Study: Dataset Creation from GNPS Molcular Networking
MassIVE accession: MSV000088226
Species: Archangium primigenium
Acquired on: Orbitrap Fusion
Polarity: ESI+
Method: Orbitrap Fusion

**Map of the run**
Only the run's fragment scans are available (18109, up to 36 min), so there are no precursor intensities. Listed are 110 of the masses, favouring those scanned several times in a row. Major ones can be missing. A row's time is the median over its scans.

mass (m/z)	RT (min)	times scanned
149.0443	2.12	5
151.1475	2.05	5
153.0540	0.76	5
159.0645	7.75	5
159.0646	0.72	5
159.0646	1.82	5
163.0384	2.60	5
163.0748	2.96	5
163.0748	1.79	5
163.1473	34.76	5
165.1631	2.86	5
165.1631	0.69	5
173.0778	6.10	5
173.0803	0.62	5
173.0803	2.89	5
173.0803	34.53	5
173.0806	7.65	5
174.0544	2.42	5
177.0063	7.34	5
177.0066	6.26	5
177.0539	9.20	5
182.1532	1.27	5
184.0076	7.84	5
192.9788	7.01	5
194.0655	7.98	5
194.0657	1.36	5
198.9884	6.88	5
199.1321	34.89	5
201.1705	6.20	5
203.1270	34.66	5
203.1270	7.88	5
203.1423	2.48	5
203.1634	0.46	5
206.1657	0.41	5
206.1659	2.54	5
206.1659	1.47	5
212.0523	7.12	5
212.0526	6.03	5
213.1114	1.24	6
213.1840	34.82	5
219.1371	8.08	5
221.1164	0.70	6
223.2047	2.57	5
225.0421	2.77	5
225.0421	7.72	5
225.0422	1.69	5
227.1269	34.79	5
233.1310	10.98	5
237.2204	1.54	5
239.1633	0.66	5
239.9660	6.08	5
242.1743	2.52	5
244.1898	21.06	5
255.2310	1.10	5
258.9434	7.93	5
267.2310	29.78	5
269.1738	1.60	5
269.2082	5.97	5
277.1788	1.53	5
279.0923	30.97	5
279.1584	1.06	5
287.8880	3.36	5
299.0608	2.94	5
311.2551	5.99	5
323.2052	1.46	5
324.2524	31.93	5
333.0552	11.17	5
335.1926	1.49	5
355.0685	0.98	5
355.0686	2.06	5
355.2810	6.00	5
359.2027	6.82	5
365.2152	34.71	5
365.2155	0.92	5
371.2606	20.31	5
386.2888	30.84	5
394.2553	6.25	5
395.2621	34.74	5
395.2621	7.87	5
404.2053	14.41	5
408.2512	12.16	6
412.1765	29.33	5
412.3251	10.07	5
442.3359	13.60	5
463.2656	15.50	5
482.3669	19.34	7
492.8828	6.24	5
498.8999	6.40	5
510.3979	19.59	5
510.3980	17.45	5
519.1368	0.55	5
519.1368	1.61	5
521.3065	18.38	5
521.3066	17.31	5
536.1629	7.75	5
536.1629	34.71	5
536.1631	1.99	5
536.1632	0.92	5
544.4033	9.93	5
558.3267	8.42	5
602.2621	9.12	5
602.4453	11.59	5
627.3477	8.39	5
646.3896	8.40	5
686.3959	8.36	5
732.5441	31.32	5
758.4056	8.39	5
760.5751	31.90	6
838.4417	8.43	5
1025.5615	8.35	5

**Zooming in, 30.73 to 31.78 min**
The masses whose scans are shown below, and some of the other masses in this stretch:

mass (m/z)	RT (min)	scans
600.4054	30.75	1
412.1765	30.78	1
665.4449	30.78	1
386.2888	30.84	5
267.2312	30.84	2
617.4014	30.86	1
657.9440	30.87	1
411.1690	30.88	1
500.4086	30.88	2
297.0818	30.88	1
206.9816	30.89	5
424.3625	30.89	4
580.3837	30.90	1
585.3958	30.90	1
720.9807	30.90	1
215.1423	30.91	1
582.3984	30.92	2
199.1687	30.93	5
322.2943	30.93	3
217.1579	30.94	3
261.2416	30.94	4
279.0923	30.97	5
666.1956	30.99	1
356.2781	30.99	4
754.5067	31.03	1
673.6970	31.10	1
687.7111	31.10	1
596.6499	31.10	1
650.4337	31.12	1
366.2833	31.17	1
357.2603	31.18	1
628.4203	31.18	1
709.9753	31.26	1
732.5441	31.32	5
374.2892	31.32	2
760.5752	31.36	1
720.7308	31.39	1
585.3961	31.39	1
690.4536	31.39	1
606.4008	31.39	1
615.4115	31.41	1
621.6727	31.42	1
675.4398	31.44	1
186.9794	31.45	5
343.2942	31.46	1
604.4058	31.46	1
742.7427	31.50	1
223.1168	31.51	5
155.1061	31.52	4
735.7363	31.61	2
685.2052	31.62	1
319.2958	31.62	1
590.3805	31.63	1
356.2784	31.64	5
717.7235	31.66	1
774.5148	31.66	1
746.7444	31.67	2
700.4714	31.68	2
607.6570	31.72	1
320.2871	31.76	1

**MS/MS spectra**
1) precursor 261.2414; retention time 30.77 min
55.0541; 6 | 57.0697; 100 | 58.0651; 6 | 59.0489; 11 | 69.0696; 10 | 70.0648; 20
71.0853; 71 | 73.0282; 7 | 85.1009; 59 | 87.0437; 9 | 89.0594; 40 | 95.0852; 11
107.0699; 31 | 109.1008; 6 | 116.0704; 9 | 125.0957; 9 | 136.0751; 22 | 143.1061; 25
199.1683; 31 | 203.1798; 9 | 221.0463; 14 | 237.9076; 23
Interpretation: Fragments with one fitting formula: 107.0699 C4H11O3+, 89.0594 C4H9O2+, 85.1009 C6H13+, 71.0853 C5H11+, 59.0489 C3H7O+, 58.0651 C3H8N+, 57.0697 C4H9+, 55.0541 C4H7+.

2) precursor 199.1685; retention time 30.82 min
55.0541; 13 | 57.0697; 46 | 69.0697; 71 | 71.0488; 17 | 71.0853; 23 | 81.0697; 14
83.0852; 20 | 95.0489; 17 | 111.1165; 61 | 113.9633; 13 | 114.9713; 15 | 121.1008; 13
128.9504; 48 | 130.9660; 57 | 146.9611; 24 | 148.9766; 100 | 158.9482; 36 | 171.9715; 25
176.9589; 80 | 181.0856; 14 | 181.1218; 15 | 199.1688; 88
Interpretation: Ion C12H23O2+, likely [M+H]+ of C12H22O2; structure open.

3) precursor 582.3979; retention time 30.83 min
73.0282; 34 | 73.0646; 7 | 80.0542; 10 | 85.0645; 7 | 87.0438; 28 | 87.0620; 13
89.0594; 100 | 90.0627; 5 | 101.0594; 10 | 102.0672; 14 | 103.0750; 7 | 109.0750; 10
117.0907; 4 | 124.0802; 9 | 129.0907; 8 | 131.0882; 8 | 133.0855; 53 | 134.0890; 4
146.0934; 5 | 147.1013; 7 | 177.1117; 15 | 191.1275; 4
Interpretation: Formula candidates: C32H56NO8+, score 0.51. Under C32H56NO8+: assigned ions: 191.1275 C9H19O4+, 147.1013 C7H15O3+, 129.0907 C7H13O2+, 103.0750 C5H11O2+, 101.0594 C5H9O2+, 87.0438 C4H7O2+, 85.0645 C5H9O+, 73.0646 C4H9O+, 73.0282 C3H5O2+.

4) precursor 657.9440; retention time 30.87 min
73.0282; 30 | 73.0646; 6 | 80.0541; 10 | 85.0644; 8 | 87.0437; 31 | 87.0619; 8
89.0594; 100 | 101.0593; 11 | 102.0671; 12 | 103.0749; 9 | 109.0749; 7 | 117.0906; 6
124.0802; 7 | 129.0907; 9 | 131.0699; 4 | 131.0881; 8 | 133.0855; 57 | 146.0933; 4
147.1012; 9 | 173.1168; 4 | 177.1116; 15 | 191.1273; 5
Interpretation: Fragments with one fitting formula: 147.1012 C7H15O3+, 129.0907 C7H13O2+, 117.0906 C6H13O2+, 103.0749 C5H11O2+, 101.0593 C5H9O2+, 89.0594 C4H9O2+, 87.0437 C4H7O2+, 85.0644 C5H9O+, 73.0646 C4H9O+, 73.0282 C3H5O2+.

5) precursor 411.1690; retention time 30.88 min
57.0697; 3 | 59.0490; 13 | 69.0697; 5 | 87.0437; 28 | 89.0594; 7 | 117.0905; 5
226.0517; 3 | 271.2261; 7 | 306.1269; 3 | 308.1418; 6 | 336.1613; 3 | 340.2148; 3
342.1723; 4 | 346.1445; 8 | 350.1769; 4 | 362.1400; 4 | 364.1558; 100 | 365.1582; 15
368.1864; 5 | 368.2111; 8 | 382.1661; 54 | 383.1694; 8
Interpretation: Formula candidates: C26H23N2O3+, score 0.55. Top candidate: [M+H]+ of C26H22N2O3. Under C26H23N2O3+: fragments: 308.1418 C23H18N+, 117.0905 C6H13O2+, 87.0437 C4H7O2+, 69.0697 C5H9+, 59.0490 C3H7O+.

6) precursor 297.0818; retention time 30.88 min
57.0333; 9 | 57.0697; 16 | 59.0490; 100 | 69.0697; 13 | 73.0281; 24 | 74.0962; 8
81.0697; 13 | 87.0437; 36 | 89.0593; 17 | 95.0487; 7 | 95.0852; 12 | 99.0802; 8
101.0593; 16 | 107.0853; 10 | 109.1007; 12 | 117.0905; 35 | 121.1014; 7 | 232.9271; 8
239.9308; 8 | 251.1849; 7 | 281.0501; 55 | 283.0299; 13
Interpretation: Fragments with one fitting formula: 101.0593 C5H9O2+, 95.0852 C7H11+, 95.0487 C6H7O+, 89.0593 C4H9O2+, 87.0437 C4H7O2+, 81.0697 C6H9+, 74.0962 C4H12N+, 73.0281 C3H5O2+, 69.0697 C5H9+, 59.0490 C3H7O+, 57.0697 C4H9+, 57.0333 C3H5O+.

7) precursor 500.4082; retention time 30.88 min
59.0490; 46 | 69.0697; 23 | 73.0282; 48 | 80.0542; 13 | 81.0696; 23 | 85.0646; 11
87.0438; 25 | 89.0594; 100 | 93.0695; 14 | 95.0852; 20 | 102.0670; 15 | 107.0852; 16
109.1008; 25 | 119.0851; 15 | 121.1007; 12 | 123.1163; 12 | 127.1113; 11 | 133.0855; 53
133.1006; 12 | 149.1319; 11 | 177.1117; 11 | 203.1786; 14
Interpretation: Ion C32H54NO3+, likely [M+NH4]+ of C32H50O3; structure open. Confidence 0.87.
Annotated peaks:
203.1786 = C15H23+
149.1319 = C11H17+
127.1113 = C8H15O+
123.1163 = C9H15+
121.1007 = C9H13+
119.0851 = C9H11+
109.1008 = C8H13+
107.0852 = C8H11+
95.0852 = C7H11+
93.0695 = C7H9+
87.0438 = C4H7O2+
85.0646 = C5H9O+
81.0696 = C6H9+
73.0282 = C3H5O2+
69.0697 = C5H9+
59.0490 = C3H7O+

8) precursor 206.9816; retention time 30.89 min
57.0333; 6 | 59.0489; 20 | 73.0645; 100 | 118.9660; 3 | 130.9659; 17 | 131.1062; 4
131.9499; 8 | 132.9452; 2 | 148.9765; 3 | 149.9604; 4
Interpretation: Unassigned.

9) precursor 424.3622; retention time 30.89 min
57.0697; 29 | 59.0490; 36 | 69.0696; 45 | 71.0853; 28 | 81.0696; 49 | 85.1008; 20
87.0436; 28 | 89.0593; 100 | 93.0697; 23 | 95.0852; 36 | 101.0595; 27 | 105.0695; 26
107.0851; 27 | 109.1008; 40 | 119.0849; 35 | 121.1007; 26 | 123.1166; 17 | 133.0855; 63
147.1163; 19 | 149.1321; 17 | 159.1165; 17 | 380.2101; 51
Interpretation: [M+NH4]+ of C22H46O6; a weak lead is Laureth-5, CCCCCCCCCCCCOCCOCCOCCOCCOCCO or something close to it. A better scan would help confirm this. Confidence 0.69.
Chance of each structure for C22H46O6 [M+NH4]+:
Laureth-5, CCCCCCCCCCCCOCCOCCOCCOCCOCCO (0.38)
not listed (0.62)
Annotated peaks:
159.1165 = C12H15+
149.1321 = C11H17+
147.1163 = C11H15+
123.1166 = C9H15+
121.1007 = C9H13+
119.0849 = C9H11+
109.1008 = C8H13+
107.0851 = C8H11+
105.0695 = C8H9+
101.0595 = C5H9O2+
95.0852 = C7H11+
93.0697 = C7H9+
87.0436 = C4H7O2+
85.1008 = C6H13+
81.0696 = C6H9+
71.0853 = C5H11+
69.0696 = C5H9+
59.0490 = C3H7O+
57.0697 = C4H9+

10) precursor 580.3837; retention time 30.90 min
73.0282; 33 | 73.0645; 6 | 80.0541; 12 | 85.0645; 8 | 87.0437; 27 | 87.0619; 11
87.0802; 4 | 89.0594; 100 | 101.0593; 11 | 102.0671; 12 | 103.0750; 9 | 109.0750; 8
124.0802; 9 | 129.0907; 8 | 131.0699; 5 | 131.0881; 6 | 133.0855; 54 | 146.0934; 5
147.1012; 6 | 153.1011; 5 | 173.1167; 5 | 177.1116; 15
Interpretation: Fragments with one fitting formula: 147.1012 C7H15O3+, 129.0907 C7H13O2+, 103.0750 C5H11O2+, 101.0593 C5H9O2+, 89.0594 C4H9O2+, 87.0437 C4H7O2+, 85.0645 C5H9O+, 73.0645 C4H9O+, 73.0282 C3H5O2+.

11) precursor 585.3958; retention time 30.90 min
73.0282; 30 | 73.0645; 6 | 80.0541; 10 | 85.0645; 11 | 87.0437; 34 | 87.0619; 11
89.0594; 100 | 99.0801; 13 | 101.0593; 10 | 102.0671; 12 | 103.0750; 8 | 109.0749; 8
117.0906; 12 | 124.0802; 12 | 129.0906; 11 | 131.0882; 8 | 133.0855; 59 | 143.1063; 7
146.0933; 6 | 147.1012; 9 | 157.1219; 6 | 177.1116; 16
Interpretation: Ion formula probably C30H58NaO9+. This spectrum alone may not be enough to confirm it. Confidence 0.64.
Chance of each structure for C30H58O9 [M+Na]+:
CCCCCCCCCCCCCCCCCC(=O)OCCOCCOCCOCCOCCOCC(=O)O (0.35)
not listed (0.65)
Annotated peaks:
177.1116 = C8H17O4+
157.1219 = C9H17O2+
147.1012 = C7H15O3+
143.1063 = C8H15O2+
129.0906 = C7H13O2+
117.0906 = C6H13O2+
103.0750 = C5H11O2+
101.0593 = C5H9O2+
99.0801 = C6H11O+
89.0594 = C4H9O2+
87.0437 = C4H7O2+
85.0645 = C5H9O+
73.0645 = C4H9O+
73.0282 = C3H5O2+

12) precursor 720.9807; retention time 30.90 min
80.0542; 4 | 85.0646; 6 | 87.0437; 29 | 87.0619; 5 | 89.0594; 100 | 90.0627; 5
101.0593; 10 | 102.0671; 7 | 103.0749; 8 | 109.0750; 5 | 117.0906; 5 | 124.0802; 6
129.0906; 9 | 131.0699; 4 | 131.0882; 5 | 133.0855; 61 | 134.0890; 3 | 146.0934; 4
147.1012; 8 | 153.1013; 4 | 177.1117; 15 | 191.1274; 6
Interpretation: Fragments with one fitting formula: 147.1012 C7H15O3+, 129.0906 C7H13O2+, 103.0749 C5H11O2+, 101.0593 C5H9O2+, 89.0594 C4H9O2+, 87.0437 C4H7O2+, 85.0646 C5H9O+.

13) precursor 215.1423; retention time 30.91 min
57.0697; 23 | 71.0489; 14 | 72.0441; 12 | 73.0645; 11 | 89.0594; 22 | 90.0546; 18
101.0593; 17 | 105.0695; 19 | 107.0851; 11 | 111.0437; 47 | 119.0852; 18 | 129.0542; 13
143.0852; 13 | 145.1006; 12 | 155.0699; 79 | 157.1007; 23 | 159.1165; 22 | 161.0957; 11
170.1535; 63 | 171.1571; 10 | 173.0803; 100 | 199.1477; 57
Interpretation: Ion formula probably C15H19O+. This spectrum alone may not be enough to confirm it. Much of the strong signal is not assigned to this ion.

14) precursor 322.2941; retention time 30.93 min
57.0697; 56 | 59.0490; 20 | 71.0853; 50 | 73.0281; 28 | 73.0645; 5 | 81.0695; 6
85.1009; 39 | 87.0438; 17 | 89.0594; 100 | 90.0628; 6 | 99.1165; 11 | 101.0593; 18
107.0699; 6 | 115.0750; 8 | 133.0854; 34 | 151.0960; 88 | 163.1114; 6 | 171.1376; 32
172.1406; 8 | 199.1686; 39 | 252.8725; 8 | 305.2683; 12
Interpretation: [M+NH4]+ of C17H36O4; a weak lead is 2-[2-(2-undecoxyethoxy)ethoxy]ethanol, CCCCCCCCCCCOCCOCCOCCO or something close to it. Confidence 0.50. Class: Organooxygen compounds.
Chance of each structure for C17H36O4 [M+NH4]+:
2-[2-(2-undecoxyethoxy)ethoxy]ethanol, CCCCCCCCCCCOCCOCCOCCO (0.22)
not listed (0.78)
Annotated peaks:
305.2683 = C17H37O4+ (NH3 lost)
171.1376 = C10H19O2+
151.0960 = C6H15O4+
115.0750 = C6H11O2+
107.0699 = C4H11O3+
101.0593 = C5H9O2+
99.1165 = C7H15+
87.0438 = C4H7O2+
85.1009 = C6H13+
81.0695 = C6H9+
73.0645 = C4H9O+
73.0281 = C3H5O2+
71.0853 = C5H11+
59.0490 = C3H7O+
57.0697 = C4H9+

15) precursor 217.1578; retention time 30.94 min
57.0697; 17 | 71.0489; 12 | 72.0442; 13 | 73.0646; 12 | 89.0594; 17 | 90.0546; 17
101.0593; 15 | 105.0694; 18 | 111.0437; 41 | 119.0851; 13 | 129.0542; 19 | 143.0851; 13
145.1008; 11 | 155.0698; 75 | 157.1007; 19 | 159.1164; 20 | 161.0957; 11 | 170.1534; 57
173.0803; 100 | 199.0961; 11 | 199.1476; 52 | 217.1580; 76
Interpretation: Ion formula probably C15H21O+.

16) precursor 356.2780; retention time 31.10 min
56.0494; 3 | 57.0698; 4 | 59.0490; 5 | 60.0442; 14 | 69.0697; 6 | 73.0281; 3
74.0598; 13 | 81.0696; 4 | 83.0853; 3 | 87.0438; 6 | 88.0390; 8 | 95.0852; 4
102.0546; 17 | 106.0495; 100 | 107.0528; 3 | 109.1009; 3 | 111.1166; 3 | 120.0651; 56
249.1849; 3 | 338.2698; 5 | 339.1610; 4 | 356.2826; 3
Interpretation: Composition C20H38NO4+; not identified further. Confidence 1.00. Class: Carboxylic acids and derivatives.
Annotated peaks:
120.0651 = C4H10NO3+
106.0495 = C3H8NO3+
102.0546 = C4H8NO2+
95.0852 = C7H11+
88.0390 = C3H6NO2+
87.0438 = C4H7O2+
81.0696 = C6H9+
74.0598 = C3H8NO+
69.0697 = C5H9+
60.0442 = C2H6NO+
59.0490 = C3H7O+

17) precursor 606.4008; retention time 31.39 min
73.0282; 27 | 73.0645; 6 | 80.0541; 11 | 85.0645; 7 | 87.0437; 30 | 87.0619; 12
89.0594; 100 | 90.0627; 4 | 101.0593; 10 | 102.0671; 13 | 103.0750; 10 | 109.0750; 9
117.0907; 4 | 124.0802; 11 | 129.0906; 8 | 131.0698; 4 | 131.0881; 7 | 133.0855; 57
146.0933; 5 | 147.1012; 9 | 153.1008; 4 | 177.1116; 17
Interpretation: Ion C27H60NO13+, likely [M+NH4]+ of C27H56O13; structure open. Confidence 0.94. Class: Organooxygen compounds.
Annotated peaks:
177.1116 = C8H17O4+
147.1012 = C7H15O3+
129.0906 = C7H13O2+
117.0907 = C6H13O2+
103.0750 = C5H11O2+
101.0593 = C5H9O2+
89.0594 = C4H9O2+
87.0437 = C4H7O2+
85.0645 = C5H9O+
73.0645 = C4H9O+
73.0282 = C3H5O2+

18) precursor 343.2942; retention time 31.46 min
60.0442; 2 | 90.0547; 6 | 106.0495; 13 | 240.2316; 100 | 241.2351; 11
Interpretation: Composition C19H39N2O3+; not identified further. Confidence 1.00. Class: Carboxylic acids and derivatives.
Annotated peaks:
240.2316 = C15H30NO+
106.0495 = C3H8NO3+
90.0547 = C3H8NO2+

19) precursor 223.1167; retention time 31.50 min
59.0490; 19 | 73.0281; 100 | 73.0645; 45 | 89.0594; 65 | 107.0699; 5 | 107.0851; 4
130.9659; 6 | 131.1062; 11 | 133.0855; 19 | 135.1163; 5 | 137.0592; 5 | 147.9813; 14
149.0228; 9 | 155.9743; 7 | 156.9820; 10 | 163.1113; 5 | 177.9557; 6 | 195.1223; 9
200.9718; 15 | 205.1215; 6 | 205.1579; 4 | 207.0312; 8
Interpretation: [M+H]+ of C9H18O6; best candidate, uncertain: 2-[2-[2-(2-hydroxyethoxy)ethoxy]ethoxy]ethyl formate, O=COCCOCCOCCOCCO. Confidence 0.50.
Chance of each structure for C9H18O6 [M+H]+:
2-[2-[2-(2-hydroxyethoxy)ethoxy]ethoxy]ethyl formate, O=COCCOCCOCCOCCO (0.50)
not listed (0.50)
Annotated peaks:
195.1223 = C8H19O5+ (CO lost)
137.0592 = C8H9O2+
131.1062 = C7H15O2+ (C2H4O4 lost)
107.0851 = C8H11+
107.0699 = C4H11O3+
89.0594 = C4H9O2+
73.0645 = C4H9O+
73.0281 = C3H5O2+
59.0490 = C3H7O+

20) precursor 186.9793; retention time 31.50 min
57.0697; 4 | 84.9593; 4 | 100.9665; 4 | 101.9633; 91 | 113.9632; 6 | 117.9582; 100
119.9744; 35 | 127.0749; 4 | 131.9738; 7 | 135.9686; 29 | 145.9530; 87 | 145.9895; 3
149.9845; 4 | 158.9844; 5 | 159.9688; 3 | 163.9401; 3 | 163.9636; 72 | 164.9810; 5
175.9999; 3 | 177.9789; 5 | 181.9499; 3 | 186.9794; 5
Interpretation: Likely inorganic or metal-containing ion. Confidence 0.80.

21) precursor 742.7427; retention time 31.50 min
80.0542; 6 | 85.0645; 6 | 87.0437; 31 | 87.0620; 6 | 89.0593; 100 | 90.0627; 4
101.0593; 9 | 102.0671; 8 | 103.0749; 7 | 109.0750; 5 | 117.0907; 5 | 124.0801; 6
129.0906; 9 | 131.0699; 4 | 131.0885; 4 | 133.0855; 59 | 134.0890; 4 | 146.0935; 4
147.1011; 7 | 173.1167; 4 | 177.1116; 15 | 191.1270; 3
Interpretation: Fragments with one fitting formula: 147.1011 C7H15O3+, 129.0906 C7H13O2+, 117.0907 C6H13O2+, 103.0749 C5H11O2+, 101.0593 C5H9O2+, 89.0593 C4H9O2+, 87.0437 C4H7O2+, 85.0645 C5H9O+.

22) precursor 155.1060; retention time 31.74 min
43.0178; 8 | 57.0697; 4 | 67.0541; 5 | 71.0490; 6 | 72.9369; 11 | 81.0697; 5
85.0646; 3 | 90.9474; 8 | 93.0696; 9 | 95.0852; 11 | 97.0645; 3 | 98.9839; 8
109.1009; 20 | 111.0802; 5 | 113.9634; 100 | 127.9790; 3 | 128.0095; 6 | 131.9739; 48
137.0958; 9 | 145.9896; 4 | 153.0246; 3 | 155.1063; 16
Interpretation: Ion C9H15O2+, likely [M+H]+ of C9H14O2; structure open. Much of the strong signal is not assigned to this ion.

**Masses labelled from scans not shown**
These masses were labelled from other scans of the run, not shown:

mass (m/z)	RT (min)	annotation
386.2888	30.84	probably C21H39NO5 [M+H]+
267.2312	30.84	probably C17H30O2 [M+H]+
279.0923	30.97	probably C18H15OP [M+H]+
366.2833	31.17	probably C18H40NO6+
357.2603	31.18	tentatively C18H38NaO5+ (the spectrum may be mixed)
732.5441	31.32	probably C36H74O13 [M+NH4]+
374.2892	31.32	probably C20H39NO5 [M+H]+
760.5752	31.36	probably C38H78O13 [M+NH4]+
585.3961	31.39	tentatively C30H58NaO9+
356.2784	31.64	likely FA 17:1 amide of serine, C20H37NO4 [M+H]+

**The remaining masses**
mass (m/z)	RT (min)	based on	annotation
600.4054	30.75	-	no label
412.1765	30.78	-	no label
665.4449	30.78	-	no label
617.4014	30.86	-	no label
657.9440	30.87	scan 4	no label
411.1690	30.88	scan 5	no label
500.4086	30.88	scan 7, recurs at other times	probably C32H50O3 [M+NH4]+ (perhaps background, or a peak's tail)
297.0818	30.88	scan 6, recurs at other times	no label (perhaps background, or a peak's tail)
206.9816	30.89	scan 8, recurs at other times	no label (perhaps background, or a peak's tail)
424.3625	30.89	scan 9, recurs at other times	tentatively Laureth-5 or an isomer, C22H46O6 [M+NH4]+, usually a lab contaminant (perhaps background, or a peak's tail)
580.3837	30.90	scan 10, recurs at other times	no label (perhaps background, or a peak's tail)
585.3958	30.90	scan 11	tentatively C30H58NaO9+
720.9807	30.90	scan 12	no label
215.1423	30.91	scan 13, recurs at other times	tentatively C15H19O+ (the spectrum may be mixed) (perhaps background, or a peak's tail)
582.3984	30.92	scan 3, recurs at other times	no label (perhaps background, or a peak's tail)
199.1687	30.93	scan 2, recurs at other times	probably C12H22O2 [M+H]+ (perhaps background, or a peak's tail)
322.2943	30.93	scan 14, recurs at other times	tentatively 2-[2-(2-undecoxyethoxy)ethoxy]ethanol or an isomer, C17H36O4 [M+NH4]+, usually a lab contaminant (perhaps background, or a peak's tail)
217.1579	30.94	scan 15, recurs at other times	tentatively C15H21O+ (perhaps background, or a peak's tail)
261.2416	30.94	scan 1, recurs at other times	no label (perhaps background, or a peak's tail)
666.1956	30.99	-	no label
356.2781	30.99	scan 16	C20H38NO4+
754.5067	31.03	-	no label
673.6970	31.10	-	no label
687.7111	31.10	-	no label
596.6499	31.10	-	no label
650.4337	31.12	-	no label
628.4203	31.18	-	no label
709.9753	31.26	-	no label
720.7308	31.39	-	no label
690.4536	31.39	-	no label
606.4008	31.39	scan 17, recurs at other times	probably C27H56O13 [M+NH4]+ (perhaps background, or a peak's tail)
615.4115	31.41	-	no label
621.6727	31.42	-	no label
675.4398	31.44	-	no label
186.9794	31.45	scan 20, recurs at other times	probably an inorganic or metal-containing ion (perhaps background, or a peak's tail)
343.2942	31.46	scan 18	C19H39N2O3+
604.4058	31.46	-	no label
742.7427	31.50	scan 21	no label
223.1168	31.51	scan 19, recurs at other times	tentatively 2-[2-[2-(2-hydroxyethoxy)ethoxy]ethoxy]ethyl formate, C9H18O6 [M+H]+, usually a lab contaminant (perhaps background, or a peak's tail)
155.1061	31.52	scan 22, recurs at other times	probably C9H14O2 [M+H]+ (the spectrum may be mixed) (perhaps background, or a peak's tail)
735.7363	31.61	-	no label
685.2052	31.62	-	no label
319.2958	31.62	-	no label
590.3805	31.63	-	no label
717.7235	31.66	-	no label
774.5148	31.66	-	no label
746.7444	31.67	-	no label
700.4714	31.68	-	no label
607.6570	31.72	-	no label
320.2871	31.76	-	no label